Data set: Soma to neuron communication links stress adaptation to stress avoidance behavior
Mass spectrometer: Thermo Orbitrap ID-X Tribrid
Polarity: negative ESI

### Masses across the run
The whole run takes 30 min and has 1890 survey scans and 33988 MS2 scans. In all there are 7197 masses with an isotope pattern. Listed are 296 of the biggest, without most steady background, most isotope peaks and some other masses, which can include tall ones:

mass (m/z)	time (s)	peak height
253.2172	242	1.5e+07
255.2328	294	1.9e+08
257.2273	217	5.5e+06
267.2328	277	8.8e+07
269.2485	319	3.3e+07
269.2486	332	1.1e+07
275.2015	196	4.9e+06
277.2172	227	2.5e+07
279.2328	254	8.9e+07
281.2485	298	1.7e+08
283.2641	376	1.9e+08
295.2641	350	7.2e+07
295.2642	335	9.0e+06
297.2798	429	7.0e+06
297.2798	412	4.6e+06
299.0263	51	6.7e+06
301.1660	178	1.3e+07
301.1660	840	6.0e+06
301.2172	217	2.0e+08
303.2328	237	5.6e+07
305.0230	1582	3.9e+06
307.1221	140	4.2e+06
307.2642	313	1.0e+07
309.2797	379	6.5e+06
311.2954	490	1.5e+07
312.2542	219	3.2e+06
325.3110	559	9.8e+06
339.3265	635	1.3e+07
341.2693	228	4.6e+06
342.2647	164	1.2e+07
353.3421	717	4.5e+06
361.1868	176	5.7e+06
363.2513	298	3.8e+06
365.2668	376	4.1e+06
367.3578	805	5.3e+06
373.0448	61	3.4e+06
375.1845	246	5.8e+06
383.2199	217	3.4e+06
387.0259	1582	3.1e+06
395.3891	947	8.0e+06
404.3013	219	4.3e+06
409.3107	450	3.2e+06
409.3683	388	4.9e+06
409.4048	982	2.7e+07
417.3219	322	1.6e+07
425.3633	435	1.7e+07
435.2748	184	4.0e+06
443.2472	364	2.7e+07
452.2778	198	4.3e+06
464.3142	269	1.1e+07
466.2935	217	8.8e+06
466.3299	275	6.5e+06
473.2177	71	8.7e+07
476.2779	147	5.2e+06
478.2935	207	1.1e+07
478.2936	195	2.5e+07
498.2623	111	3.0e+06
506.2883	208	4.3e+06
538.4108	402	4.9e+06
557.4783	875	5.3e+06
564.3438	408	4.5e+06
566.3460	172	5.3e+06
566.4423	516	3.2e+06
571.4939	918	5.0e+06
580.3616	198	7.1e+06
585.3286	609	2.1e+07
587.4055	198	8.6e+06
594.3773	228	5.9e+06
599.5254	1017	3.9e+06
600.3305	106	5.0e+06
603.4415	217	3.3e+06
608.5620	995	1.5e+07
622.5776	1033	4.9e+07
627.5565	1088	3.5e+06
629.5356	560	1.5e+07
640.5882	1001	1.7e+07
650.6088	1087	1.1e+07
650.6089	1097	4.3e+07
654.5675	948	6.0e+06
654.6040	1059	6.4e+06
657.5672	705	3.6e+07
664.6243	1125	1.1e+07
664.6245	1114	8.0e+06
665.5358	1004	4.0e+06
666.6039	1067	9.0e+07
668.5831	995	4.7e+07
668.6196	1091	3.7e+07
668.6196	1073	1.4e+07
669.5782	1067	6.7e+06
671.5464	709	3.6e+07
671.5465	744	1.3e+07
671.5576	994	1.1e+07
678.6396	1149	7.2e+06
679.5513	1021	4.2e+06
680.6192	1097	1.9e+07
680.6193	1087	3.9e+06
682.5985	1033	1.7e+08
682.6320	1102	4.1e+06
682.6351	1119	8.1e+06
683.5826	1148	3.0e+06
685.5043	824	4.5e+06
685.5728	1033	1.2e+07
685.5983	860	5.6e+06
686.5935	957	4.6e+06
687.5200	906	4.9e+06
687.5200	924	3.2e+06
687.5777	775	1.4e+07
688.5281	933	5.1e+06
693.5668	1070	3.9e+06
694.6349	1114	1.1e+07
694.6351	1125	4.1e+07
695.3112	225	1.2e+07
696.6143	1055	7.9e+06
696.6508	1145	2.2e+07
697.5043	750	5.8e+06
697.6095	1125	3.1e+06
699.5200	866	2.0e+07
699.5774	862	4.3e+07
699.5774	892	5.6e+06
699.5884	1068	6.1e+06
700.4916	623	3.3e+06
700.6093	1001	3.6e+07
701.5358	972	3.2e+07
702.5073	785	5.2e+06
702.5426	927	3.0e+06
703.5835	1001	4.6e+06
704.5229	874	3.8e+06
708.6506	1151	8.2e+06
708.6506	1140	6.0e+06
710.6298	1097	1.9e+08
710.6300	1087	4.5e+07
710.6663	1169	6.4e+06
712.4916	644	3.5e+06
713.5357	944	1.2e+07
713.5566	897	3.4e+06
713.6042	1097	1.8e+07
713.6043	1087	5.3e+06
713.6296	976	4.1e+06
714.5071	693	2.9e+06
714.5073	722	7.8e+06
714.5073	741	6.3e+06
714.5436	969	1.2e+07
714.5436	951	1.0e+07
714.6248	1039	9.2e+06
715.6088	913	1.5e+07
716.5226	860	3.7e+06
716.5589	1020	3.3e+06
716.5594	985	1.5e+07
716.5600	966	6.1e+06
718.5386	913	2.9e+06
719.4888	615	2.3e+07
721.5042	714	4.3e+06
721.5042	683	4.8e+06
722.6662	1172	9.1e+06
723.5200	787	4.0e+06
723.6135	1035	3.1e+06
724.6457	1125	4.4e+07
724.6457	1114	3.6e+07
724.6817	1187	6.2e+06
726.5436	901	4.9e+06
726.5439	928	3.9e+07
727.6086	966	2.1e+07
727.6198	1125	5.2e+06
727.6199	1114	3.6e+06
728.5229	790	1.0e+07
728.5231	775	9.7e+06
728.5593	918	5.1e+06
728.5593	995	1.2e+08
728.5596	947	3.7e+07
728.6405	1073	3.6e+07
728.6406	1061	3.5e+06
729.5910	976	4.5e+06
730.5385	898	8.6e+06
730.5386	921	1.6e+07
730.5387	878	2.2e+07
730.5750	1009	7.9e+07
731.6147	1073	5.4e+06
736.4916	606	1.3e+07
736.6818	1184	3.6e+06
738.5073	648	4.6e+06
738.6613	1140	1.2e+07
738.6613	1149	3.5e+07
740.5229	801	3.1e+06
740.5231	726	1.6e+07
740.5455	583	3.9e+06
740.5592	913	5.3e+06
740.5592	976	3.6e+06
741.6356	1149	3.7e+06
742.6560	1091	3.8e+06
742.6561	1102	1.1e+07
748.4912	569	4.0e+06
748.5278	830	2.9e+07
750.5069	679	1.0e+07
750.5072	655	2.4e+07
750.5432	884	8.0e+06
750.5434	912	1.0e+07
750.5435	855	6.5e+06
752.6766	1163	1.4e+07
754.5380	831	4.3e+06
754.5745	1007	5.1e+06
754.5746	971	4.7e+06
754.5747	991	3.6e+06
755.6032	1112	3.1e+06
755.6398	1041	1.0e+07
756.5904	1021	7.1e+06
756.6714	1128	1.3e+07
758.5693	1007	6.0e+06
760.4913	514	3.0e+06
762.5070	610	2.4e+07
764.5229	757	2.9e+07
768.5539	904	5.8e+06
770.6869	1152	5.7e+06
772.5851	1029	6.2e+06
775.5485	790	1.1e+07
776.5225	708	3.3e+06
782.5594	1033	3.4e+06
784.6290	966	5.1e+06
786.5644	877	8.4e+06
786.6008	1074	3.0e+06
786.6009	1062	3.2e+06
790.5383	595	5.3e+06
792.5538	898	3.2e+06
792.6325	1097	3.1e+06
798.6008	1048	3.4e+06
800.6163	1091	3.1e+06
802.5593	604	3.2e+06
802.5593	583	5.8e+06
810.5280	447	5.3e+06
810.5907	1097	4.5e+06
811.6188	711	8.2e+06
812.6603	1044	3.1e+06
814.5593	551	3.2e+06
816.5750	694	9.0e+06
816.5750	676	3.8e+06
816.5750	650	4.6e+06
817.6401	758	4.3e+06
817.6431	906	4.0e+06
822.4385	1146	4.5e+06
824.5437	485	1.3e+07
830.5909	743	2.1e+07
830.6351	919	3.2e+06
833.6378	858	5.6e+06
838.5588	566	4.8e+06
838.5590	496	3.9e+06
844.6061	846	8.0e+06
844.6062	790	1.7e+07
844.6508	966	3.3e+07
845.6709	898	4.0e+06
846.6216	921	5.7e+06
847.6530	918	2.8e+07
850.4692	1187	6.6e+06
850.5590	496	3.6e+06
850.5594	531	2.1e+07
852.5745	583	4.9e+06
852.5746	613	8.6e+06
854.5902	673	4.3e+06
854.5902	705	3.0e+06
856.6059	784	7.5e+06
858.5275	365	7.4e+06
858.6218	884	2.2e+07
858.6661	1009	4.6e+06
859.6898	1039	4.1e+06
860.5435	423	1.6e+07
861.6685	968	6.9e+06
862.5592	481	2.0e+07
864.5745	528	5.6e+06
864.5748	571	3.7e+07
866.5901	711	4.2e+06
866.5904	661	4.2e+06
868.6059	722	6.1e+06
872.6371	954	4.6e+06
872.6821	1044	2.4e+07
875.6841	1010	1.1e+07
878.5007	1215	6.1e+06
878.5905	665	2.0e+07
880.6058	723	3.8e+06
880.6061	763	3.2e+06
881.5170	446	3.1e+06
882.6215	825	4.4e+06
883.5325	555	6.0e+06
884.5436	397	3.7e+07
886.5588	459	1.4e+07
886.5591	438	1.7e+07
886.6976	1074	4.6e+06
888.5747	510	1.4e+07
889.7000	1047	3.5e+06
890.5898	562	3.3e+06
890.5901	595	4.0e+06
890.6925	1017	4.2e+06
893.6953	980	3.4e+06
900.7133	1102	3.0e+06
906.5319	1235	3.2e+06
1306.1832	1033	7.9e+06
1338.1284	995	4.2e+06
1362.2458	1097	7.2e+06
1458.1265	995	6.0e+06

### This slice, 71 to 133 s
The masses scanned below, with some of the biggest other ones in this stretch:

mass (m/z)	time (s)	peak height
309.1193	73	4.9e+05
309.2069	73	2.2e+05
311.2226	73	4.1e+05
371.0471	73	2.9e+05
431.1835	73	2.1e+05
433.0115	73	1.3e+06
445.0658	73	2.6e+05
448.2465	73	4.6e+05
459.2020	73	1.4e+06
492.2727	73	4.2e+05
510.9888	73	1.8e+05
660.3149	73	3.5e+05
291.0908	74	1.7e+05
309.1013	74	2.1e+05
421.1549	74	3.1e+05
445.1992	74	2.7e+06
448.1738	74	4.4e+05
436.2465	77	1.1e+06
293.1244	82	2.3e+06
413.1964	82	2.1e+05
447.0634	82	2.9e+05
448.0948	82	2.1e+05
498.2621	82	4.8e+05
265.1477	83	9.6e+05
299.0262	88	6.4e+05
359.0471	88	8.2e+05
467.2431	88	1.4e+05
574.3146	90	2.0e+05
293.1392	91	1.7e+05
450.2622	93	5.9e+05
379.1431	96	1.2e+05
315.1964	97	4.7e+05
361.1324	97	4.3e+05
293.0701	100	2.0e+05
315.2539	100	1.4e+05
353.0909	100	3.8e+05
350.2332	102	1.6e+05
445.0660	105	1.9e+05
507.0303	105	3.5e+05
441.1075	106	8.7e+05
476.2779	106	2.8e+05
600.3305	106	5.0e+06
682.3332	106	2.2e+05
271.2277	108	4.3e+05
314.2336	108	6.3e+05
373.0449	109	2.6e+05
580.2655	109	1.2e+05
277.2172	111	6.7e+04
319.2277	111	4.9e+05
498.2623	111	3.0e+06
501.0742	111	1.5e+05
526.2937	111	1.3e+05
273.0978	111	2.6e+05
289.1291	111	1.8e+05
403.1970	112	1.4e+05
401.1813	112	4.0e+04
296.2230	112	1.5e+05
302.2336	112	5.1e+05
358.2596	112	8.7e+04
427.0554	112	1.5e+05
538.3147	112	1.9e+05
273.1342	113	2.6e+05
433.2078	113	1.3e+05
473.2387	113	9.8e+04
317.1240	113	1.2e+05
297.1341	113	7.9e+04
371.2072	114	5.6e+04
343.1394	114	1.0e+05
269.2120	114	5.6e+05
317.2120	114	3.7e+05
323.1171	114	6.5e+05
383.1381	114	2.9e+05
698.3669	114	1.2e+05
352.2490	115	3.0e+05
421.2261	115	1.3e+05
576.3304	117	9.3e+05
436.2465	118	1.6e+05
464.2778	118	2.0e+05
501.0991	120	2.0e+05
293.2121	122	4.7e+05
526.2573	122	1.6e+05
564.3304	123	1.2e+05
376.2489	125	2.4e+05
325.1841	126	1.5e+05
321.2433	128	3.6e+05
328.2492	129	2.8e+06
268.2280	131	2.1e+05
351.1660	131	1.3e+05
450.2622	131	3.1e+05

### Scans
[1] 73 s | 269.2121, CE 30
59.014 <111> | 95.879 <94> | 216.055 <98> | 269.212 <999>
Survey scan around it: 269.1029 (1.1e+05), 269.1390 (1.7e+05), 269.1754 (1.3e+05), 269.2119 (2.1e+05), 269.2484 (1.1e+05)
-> Best ion formula, uncertain: C16H29O3-. The spectrum may be mixed.

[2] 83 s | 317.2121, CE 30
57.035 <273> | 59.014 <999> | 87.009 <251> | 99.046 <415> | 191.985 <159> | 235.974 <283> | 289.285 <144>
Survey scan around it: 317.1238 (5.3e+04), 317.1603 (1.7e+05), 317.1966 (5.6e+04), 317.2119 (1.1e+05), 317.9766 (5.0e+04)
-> Best ion formula, uncertain: C20H29O3-. Confidence 0.85. The spectrum may be mixed.
Fragment ions: 57.035 = C3H5O-; 59.014 = C2H3O2-; 87.009 = C3H3O3-; 99.046 = C5H7O2-

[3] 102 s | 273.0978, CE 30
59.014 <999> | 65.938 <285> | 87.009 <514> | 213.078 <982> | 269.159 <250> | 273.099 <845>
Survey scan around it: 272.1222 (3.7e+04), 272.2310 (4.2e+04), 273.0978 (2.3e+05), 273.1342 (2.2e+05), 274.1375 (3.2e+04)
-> The ion is C12H17O7-. A better scan would help confirm this. The spectrum may be mixed.

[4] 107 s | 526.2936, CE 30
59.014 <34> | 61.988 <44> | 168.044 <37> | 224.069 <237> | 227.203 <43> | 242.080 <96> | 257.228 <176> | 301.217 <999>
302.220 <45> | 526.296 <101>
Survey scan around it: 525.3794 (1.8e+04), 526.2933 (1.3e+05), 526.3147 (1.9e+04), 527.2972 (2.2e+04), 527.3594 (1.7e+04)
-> The ion is C27H45NO7P-. Confidence 0.99. Likely class: Glycerophospholipids.
Fragment ions: 224.069 = C7H15NO5P-; 242.080 = C7H17NO6P-; 257.228 = C19H29-; 301.217 = C20H29O2-; 526.296 = precursor

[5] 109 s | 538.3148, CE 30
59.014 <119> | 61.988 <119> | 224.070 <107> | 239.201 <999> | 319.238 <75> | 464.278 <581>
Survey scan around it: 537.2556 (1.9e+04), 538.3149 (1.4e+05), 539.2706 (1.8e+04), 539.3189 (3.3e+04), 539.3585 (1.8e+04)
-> The ion is C25H49NO9P-. Confidence 0.94. Likely class: Glycerophospholipids.
Fragment ions: 59.014 = C2H3O2-; 224.070 = C7H15NO5P-; 239.201 = C15H27O2-; 464.278 = C22H43NO7P- loss of C3H6O2

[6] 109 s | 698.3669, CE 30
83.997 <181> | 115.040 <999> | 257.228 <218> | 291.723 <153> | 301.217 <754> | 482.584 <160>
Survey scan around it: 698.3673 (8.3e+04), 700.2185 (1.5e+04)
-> Tentative formulas, best first: C35H57NO11P-, score 0.56. Top candidate: [M-H]- of C35H58NO11P. Assuming C35H57NO11P-: peaks explained: 301.217 C20H29O2-, 257.228 C19H29-, 115.040 C5H7O3-.

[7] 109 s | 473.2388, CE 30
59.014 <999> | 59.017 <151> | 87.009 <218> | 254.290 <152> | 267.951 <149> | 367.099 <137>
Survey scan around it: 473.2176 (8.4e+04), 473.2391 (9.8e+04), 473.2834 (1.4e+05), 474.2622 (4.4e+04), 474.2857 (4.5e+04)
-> Best ion formula, uncertain: C23H37O10-. Another ion of the same compound would help confirm this. Confidence 0.62. The spectrum may be mixed.
Fragment ions: 59.014 = C2H3O2-; 87.009 = C3H3O3-

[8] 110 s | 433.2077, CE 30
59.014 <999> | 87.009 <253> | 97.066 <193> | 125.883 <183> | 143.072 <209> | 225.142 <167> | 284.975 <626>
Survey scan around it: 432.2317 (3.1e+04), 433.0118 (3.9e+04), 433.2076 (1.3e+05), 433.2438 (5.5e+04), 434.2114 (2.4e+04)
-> Best ion formula, uncertain: C20H33O10-. A better scan would help confirm this. Confidence 0.85. The spectrum may be mixed.
Fragment ions: 59.014 = C2H3O2-; 87.009 = C3H3O3-; 97.066 = C6H9O-; 143.072 = C7H11O3-

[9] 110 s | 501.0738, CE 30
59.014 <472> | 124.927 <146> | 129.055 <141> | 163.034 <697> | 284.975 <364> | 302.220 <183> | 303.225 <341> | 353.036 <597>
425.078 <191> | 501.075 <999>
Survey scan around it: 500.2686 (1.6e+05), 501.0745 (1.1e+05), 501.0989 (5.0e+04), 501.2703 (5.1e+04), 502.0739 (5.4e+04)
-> Not annotated. The spectrum may be mixed.

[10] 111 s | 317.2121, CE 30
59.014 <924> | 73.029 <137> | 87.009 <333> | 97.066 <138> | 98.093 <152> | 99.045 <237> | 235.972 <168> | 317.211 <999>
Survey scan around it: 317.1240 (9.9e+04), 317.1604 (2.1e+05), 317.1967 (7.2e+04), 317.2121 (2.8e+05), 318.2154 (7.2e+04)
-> Best ion formula, uncertain: C20H29O3-. Confidence 0.85. The spectrum may be mixed.
Fragment ions: 59.014 = C2H3O2-; 73.029 = C3H5O2-; 87.009 = C3H3O3-; 97.066 = C6H9O-; 99.045 = C5H7O2-; 317.211 = precursor

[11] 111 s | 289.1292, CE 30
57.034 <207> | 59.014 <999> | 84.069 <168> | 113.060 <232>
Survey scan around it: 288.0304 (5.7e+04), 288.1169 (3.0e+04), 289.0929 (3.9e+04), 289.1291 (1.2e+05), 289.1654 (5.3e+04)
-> Best ion formula, uncertain: C13H21O7-. Confidence 0.82. The spectrum may be mixed.
Fragment ions: 57.034 = C3H5O-; 59.014 = C2H3O2-; 113.060 = C6H9O2-

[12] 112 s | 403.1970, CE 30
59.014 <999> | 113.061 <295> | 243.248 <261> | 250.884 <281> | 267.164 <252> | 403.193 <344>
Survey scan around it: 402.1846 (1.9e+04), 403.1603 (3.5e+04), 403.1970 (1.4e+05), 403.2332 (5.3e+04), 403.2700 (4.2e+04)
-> The ion is C19H31O9-. A better scan would help confirm this. Confidence 0.91.
Fragment ions: 59.014 = C2H3O2-; 113.061 = C6H9O2-; 403.193 = precursor

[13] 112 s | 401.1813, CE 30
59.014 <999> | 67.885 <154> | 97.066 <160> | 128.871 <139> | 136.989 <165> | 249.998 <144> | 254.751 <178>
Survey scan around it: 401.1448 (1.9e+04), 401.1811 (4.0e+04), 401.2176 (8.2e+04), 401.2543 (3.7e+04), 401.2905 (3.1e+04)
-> Best ion formula, uncertain: C19H29O9-. Confidence 0.59. The spectrum may be mixed.
Fragment ions: 59.014 = C2H3O2-; 97.066 = C6H9O-

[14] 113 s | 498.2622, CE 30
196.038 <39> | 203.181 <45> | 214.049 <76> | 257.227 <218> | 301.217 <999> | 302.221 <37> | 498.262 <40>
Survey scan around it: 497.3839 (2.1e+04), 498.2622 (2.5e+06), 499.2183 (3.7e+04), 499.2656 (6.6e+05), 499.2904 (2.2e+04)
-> [M-H]- of LPE 20:5, C25H42NO7P (rule-based lipid annotation).
Fragment ions: 203.181 = C15H23-; 214.049 = C5H13NO6P-; 257.227 = C19H29-; 301.217 = C20H29O2-; 498.262 = precursor

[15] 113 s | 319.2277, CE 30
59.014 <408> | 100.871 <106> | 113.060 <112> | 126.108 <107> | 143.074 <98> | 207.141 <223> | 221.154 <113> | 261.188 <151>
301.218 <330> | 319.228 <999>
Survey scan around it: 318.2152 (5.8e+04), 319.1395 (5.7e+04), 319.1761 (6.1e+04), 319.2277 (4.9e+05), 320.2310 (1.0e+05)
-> The ion is C20H31O3-. Confidence 0.96.
Fragment ions: 59.014 = C2H3O2-; 113.060 = C6H9O2-; 221.154 = C14H21O2- loss of C6H10O; 301.218 = C20H29O2- loss of H2O; 319.228 = precursor

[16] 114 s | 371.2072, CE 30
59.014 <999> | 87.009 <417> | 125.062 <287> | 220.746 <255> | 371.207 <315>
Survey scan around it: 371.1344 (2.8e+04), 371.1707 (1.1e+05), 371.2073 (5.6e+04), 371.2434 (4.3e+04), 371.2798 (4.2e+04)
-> The ion is C19H31O7-. Confidence 0.95.
Fragment ions: 59.014 = C2H3O2-; 87.009 = C3H3O3-; 371.207 = precursor

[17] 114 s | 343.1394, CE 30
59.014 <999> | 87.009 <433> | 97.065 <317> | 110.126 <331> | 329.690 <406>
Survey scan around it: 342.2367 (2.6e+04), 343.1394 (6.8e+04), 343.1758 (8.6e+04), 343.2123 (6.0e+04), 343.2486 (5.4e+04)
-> The ion is C16H23O8-. Confidence 0.91.
Fragment ions: 59.014 = C2H3O2-; 87.009 = C3H3O3-; 97.065 = C6H9O-

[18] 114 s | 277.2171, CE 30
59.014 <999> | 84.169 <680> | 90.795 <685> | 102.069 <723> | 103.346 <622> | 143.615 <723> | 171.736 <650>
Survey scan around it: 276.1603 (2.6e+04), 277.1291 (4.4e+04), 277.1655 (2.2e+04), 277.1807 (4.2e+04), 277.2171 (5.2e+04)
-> The ion is C18H29O2-. Another ion of the same compound would help confirm this. Much of the strong signal is not assigned to this ion. The spectrum may be mixed.

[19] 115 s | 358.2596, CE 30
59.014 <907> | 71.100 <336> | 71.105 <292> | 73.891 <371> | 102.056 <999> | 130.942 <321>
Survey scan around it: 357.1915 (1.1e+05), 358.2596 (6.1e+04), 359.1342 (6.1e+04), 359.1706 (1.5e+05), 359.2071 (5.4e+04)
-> Best ion formula, uncertain: C19H36NO5-. Another ion of the same compound would help confirm this. Confidence 0.84. The spectrum may be mixed.
Fragment ions: 59.014 = C2H3O2-; 102.056 = C4H8NO2-

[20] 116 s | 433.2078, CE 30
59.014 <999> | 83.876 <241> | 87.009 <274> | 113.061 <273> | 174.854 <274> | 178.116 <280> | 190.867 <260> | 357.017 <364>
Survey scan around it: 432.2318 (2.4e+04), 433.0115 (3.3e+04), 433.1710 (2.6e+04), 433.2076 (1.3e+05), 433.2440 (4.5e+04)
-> The ion is C20H33O10-. A better scan would help confirm this. Confidence 0.95.
Fragment ions: 59.014 = C2H3O2-; 87.009 = C3H3O3-; 113.061 = C6H9O2-

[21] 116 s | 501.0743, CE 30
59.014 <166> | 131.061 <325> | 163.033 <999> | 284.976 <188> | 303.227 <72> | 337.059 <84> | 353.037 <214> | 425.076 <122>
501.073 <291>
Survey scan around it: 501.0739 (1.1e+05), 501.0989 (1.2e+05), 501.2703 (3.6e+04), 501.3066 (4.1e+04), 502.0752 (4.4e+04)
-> No confident match or formula. The spectrum may be mixed.

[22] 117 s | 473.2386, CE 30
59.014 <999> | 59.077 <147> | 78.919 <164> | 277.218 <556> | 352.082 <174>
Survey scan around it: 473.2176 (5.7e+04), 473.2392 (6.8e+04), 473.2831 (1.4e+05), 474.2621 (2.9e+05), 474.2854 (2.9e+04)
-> Best ion formula, uncertain: C23H37O10-. Another ion of the same compound would help confirm this. Confidence 0.67. The spectrum may be mixed.
Fragment ions: 59.014 = C2H3O2-; 277.218 = C18H29O2-

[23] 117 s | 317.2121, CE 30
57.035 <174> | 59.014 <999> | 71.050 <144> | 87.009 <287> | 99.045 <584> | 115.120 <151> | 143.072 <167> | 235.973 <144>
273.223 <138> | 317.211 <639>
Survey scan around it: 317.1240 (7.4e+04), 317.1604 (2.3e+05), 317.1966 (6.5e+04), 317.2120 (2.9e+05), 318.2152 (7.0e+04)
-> Best ion formula, uncertain: C20H29O3-. Confidence 0.85. The spectrum may be mixed.
Fragment ions: 57.035 = C3H5O-; 59.014 = C2H3O2-; 71.050 = C4H7O-; 87.009 = C3H3O3-; 99.045 = C5H7O2-; 143.072 = C7H11O3-; 273.223 = C19H29O- loss of CO2; 317.211 = precursor

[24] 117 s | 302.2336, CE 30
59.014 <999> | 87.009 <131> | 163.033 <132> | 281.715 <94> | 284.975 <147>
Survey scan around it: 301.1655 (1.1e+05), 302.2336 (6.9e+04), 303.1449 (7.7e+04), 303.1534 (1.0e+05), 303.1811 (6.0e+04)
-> The ion is C16H32NO4-. A better scan would help confirm this. Confidence 0.93. The spectrum may be mixed.
Fragment ions: 59.014 = C2H3O2-; 87.009 = C3H3O3-

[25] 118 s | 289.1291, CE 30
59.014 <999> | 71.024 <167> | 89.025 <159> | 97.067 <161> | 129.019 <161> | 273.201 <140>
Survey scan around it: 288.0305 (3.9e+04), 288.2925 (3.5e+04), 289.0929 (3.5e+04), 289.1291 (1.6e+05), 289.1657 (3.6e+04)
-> Best ion formula, uncertain: C13H21O7-. Confidence 0.54.
Fragment ions: 59.014 = C2H3O2-; 89.025 = C3H5O3-; 129.019 = C5H5O4-

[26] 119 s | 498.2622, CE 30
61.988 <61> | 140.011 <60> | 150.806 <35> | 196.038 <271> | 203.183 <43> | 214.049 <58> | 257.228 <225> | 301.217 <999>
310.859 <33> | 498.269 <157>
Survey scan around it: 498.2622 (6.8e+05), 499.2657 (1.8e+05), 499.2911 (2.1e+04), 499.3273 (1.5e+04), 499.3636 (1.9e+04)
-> Level 3: LPE 20:5 | C25H42NO7P | [M-H]-.
Fragment ions: 140.011 = C2H7NO4P-; 196.038 = C5H11NO5P-; 214.049 = C5H13NO6P-; 257.228 = C19H29-; 301.217 = C20H29O2-

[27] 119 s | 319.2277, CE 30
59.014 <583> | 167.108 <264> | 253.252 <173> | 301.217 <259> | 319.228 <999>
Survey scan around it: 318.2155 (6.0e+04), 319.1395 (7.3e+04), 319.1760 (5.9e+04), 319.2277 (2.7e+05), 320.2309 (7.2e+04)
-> Likely formula C20H32O3 ([M-H]-, ion C20H31O3-). Confidence 0.99.
Fragment ions: 59.014 = C2H3O2-; 167.108 = C10H15O2-; 301.217 = C20H29O2- loss of H2O; 319.228 = precursor

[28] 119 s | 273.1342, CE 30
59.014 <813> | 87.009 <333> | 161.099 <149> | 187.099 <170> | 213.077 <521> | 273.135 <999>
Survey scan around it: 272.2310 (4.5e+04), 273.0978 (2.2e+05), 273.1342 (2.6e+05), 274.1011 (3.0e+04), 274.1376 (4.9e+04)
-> The ion is C13H21O6-. Confidence 0.91.
Fragment ions: 59.014 = C2H3O2-; 87.009 = C3H3O3-; 213.077 = C10H13O5- loss of C3H8O; 273.135 = precursor

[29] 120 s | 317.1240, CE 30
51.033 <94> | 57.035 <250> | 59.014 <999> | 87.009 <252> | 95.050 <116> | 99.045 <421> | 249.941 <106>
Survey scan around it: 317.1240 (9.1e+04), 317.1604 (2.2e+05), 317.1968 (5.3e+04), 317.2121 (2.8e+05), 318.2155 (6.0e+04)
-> Best ion formula, uncertain: C14H21O8-. Confidence 0.57. The spectrum may be mixed.
Fragment ions: 57.035 = C3H5O-; 59.014 = C2H3O2-; 87.009 = C3H3O3-; 95.050 = C6H7O-; 99.045 = C5H7O2-

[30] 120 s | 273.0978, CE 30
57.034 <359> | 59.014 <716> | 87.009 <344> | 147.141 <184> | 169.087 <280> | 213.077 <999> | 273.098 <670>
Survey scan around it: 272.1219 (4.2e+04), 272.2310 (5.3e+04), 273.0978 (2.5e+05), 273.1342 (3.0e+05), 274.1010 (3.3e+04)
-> The ion is C12H17O7-. Confidence 0.99.
Fragment ions: 57.034 = C3H5O-; 59.014 = C2H3O2-; 87.009 = C3H3O3-; 169.087 = C9H13O3-; 213.077 = C10H13O5- loss of C2H4O2; 273.098 = precursor

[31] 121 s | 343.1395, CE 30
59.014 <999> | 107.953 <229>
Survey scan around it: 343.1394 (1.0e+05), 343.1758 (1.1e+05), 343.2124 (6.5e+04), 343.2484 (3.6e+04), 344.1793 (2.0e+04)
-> The ion is C16H23O8-. A better scan would help confirm this. Confidence 0.95. The spectrum may be mixed.
Fragment ions: 59.014 = C2H3O2-

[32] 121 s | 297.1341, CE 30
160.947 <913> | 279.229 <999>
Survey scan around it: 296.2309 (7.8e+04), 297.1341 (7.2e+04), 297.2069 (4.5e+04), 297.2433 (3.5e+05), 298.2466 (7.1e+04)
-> Best ion formula, uncertain: C15H21O6-. A better scan would help confirm this. The spectrum may be mixed.

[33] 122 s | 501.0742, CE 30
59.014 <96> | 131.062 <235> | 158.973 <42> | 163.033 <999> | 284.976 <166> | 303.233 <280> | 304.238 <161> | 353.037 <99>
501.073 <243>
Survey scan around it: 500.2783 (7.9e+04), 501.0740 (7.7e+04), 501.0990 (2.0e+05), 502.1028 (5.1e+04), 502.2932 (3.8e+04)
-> No annotation. The spectrum may be mixed.

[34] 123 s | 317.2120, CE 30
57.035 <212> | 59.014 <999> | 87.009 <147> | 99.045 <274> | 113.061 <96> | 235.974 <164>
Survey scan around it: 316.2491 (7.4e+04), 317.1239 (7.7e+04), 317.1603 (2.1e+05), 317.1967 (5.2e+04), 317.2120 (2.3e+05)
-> Best ion formula, uncertain: C20H29O3-. Confidence 0.85. The spectrum may be mixed.
Fragment ions: 57.035 = C3H5O-; 59.014 = C2H3O2-; 87.009 = C3H3O3-; 99.045 = C5H7O2-; 113.061 = C6H9O2-

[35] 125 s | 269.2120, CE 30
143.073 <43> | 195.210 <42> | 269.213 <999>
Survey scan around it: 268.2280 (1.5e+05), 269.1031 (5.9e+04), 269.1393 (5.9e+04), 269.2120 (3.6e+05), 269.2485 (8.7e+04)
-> The ion is C16H29O3-. A better scan would help confirm this.

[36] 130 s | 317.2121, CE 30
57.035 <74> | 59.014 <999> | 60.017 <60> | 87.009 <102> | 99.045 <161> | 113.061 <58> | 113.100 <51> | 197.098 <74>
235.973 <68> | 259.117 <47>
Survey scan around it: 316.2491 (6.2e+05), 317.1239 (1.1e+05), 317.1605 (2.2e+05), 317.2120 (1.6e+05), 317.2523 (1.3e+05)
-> Best ion formula, uncertain: C20H29O3-. Confidence 0.85. The spectrum may be mixed.
Fragment ions: 57.035 = C3H5O-; 59.014 = C2H3O2-; 87.009 = C3H3O3-; 99.045 = C5H7O2-; 113.061 = C6H9O2-

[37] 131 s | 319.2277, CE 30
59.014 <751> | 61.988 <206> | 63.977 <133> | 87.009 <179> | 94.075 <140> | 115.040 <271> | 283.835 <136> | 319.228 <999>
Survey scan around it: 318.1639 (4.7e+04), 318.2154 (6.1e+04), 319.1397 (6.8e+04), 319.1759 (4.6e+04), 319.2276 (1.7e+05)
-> The ion is C20H31O3-. Confidence 0.95.
Fragment ions: 59.014 = C2H3O2-; 87.009 = C3H3O3-; 115.040 = C5H7O3-; 319.228 = precursor

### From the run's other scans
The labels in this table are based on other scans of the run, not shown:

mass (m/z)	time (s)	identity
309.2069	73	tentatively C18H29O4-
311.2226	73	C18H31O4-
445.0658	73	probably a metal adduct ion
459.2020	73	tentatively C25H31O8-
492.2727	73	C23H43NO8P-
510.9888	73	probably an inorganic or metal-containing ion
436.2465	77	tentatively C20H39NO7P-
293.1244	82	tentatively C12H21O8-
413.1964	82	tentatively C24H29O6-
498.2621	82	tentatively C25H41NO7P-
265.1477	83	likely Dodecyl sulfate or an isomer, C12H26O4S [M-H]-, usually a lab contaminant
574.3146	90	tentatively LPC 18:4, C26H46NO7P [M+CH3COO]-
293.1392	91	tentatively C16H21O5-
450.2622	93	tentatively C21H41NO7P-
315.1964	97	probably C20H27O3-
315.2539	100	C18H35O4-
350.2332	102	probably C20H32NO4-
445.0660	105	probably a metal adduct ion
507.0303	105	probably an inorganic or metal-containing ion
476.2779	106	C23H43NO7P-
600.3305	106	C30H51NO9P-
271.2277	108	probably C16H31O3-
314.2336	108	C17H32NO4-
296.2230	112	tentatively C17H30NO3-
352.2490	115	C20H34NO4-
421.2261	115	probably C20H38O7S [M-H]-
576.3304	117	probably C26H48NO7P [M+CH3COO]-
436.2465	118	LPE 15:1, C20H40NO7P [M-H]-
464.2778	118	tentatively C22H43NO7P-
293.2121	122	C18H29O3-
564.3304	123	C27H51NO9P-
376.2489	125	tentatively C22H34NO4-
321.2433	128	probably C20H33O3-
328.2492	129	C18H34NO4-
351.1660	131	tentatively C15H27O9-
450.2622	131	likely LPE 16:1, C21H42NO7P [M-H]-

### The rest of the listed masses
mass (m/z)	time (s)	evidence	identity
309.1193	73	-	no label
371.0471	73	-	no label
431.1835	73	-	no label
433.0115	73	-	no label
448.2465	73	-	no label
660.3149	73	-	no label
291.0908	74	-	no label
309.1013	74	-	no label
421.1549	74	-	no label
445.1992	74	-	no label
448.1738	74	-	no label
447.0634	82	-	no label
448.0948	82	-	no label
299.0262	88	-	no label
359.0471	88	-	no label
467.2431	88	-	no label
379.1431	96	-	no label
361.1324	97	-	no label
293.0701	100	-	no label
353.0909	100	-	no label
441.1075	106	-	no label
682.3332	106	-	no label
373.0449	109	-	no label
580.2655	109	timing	probably [M-H+CH3COONa]- of the molecule that gives 498.2623 (LPE 20:5)
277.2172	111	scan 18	probably C18H29O2- (the spectrum may be mixed)
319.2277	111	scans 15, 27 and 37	probably C20H32O3 [M-H]-
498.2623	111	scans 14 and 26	LPE 20:5, C25H42NO7P [M-H]-
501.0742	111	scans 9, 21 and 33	no label
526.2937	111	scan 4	C27H45NO7P-
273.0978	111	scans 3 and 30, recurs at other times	probably C12H17O7- (the spectrum may be mixed) (perhaps background, or a peak's tail)
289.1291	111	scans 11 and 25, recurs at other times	tentatively C13H21O7- (the spectrum may be mixed) (perhaps background, or a peak's tail)
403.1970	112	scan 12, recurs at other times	probably C19H31O9- (perhaps background, or a peak's tail)
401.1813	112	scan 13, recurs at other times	tentatively C19H29O9- (the spectrum may be mixed) (perhaps background, or a peak's tail)
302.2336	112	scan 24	probably C16H32NO4- (the spectrum may be mixed)
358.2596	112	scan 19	tentatively C19H36NO5- (the spectrum may be mixed)
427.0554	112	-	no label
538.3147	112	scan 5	C25H49NO9P-
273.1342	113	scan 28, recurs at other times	C13H21O6- (perhaps background, or a peak's tail)
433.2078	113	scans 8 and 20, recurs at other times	tentatively C20H33O10- (the spectrum may be mixed) (perhaps background, or a peak's tail)
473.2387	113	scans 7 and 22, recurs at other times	tentatively C23H37O10- (the spectrum may be mixed) (perhaps background, or a peak's tail)
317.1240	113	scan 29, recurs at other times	tentatively C14H21O8- (the spectrum may be mixed) (perhaps background, or a peak's tail)
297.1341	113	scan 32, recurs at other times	tentatively C15H21O6- (the spectrum may be mixed) (perhaps background, or a peak's tail)
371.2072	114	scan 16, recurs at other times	C19H31O7- (perhaps background, or a peak's tail)
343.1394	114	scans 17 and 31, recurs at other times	C16H23O8- (perhaps background, or a peak's tail)
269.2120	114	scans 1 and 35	tentatively C16H29O3- (the spectrum may be mixed)
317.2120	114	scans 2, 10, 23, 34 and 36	tentatively C20H29O3- (the spectrum may be mixed)
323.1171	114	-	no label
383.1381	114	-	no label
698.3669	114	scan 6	no label
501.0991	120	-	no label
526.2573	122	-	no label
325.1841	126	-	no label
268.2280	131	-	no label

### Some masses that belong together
- At 111 s, 2 masses probably come from one molecule, LPE 20:5 (C25H42NO7P): 498.2623 [M-H]- and 580.2655 [M-H+CH3COONa]-.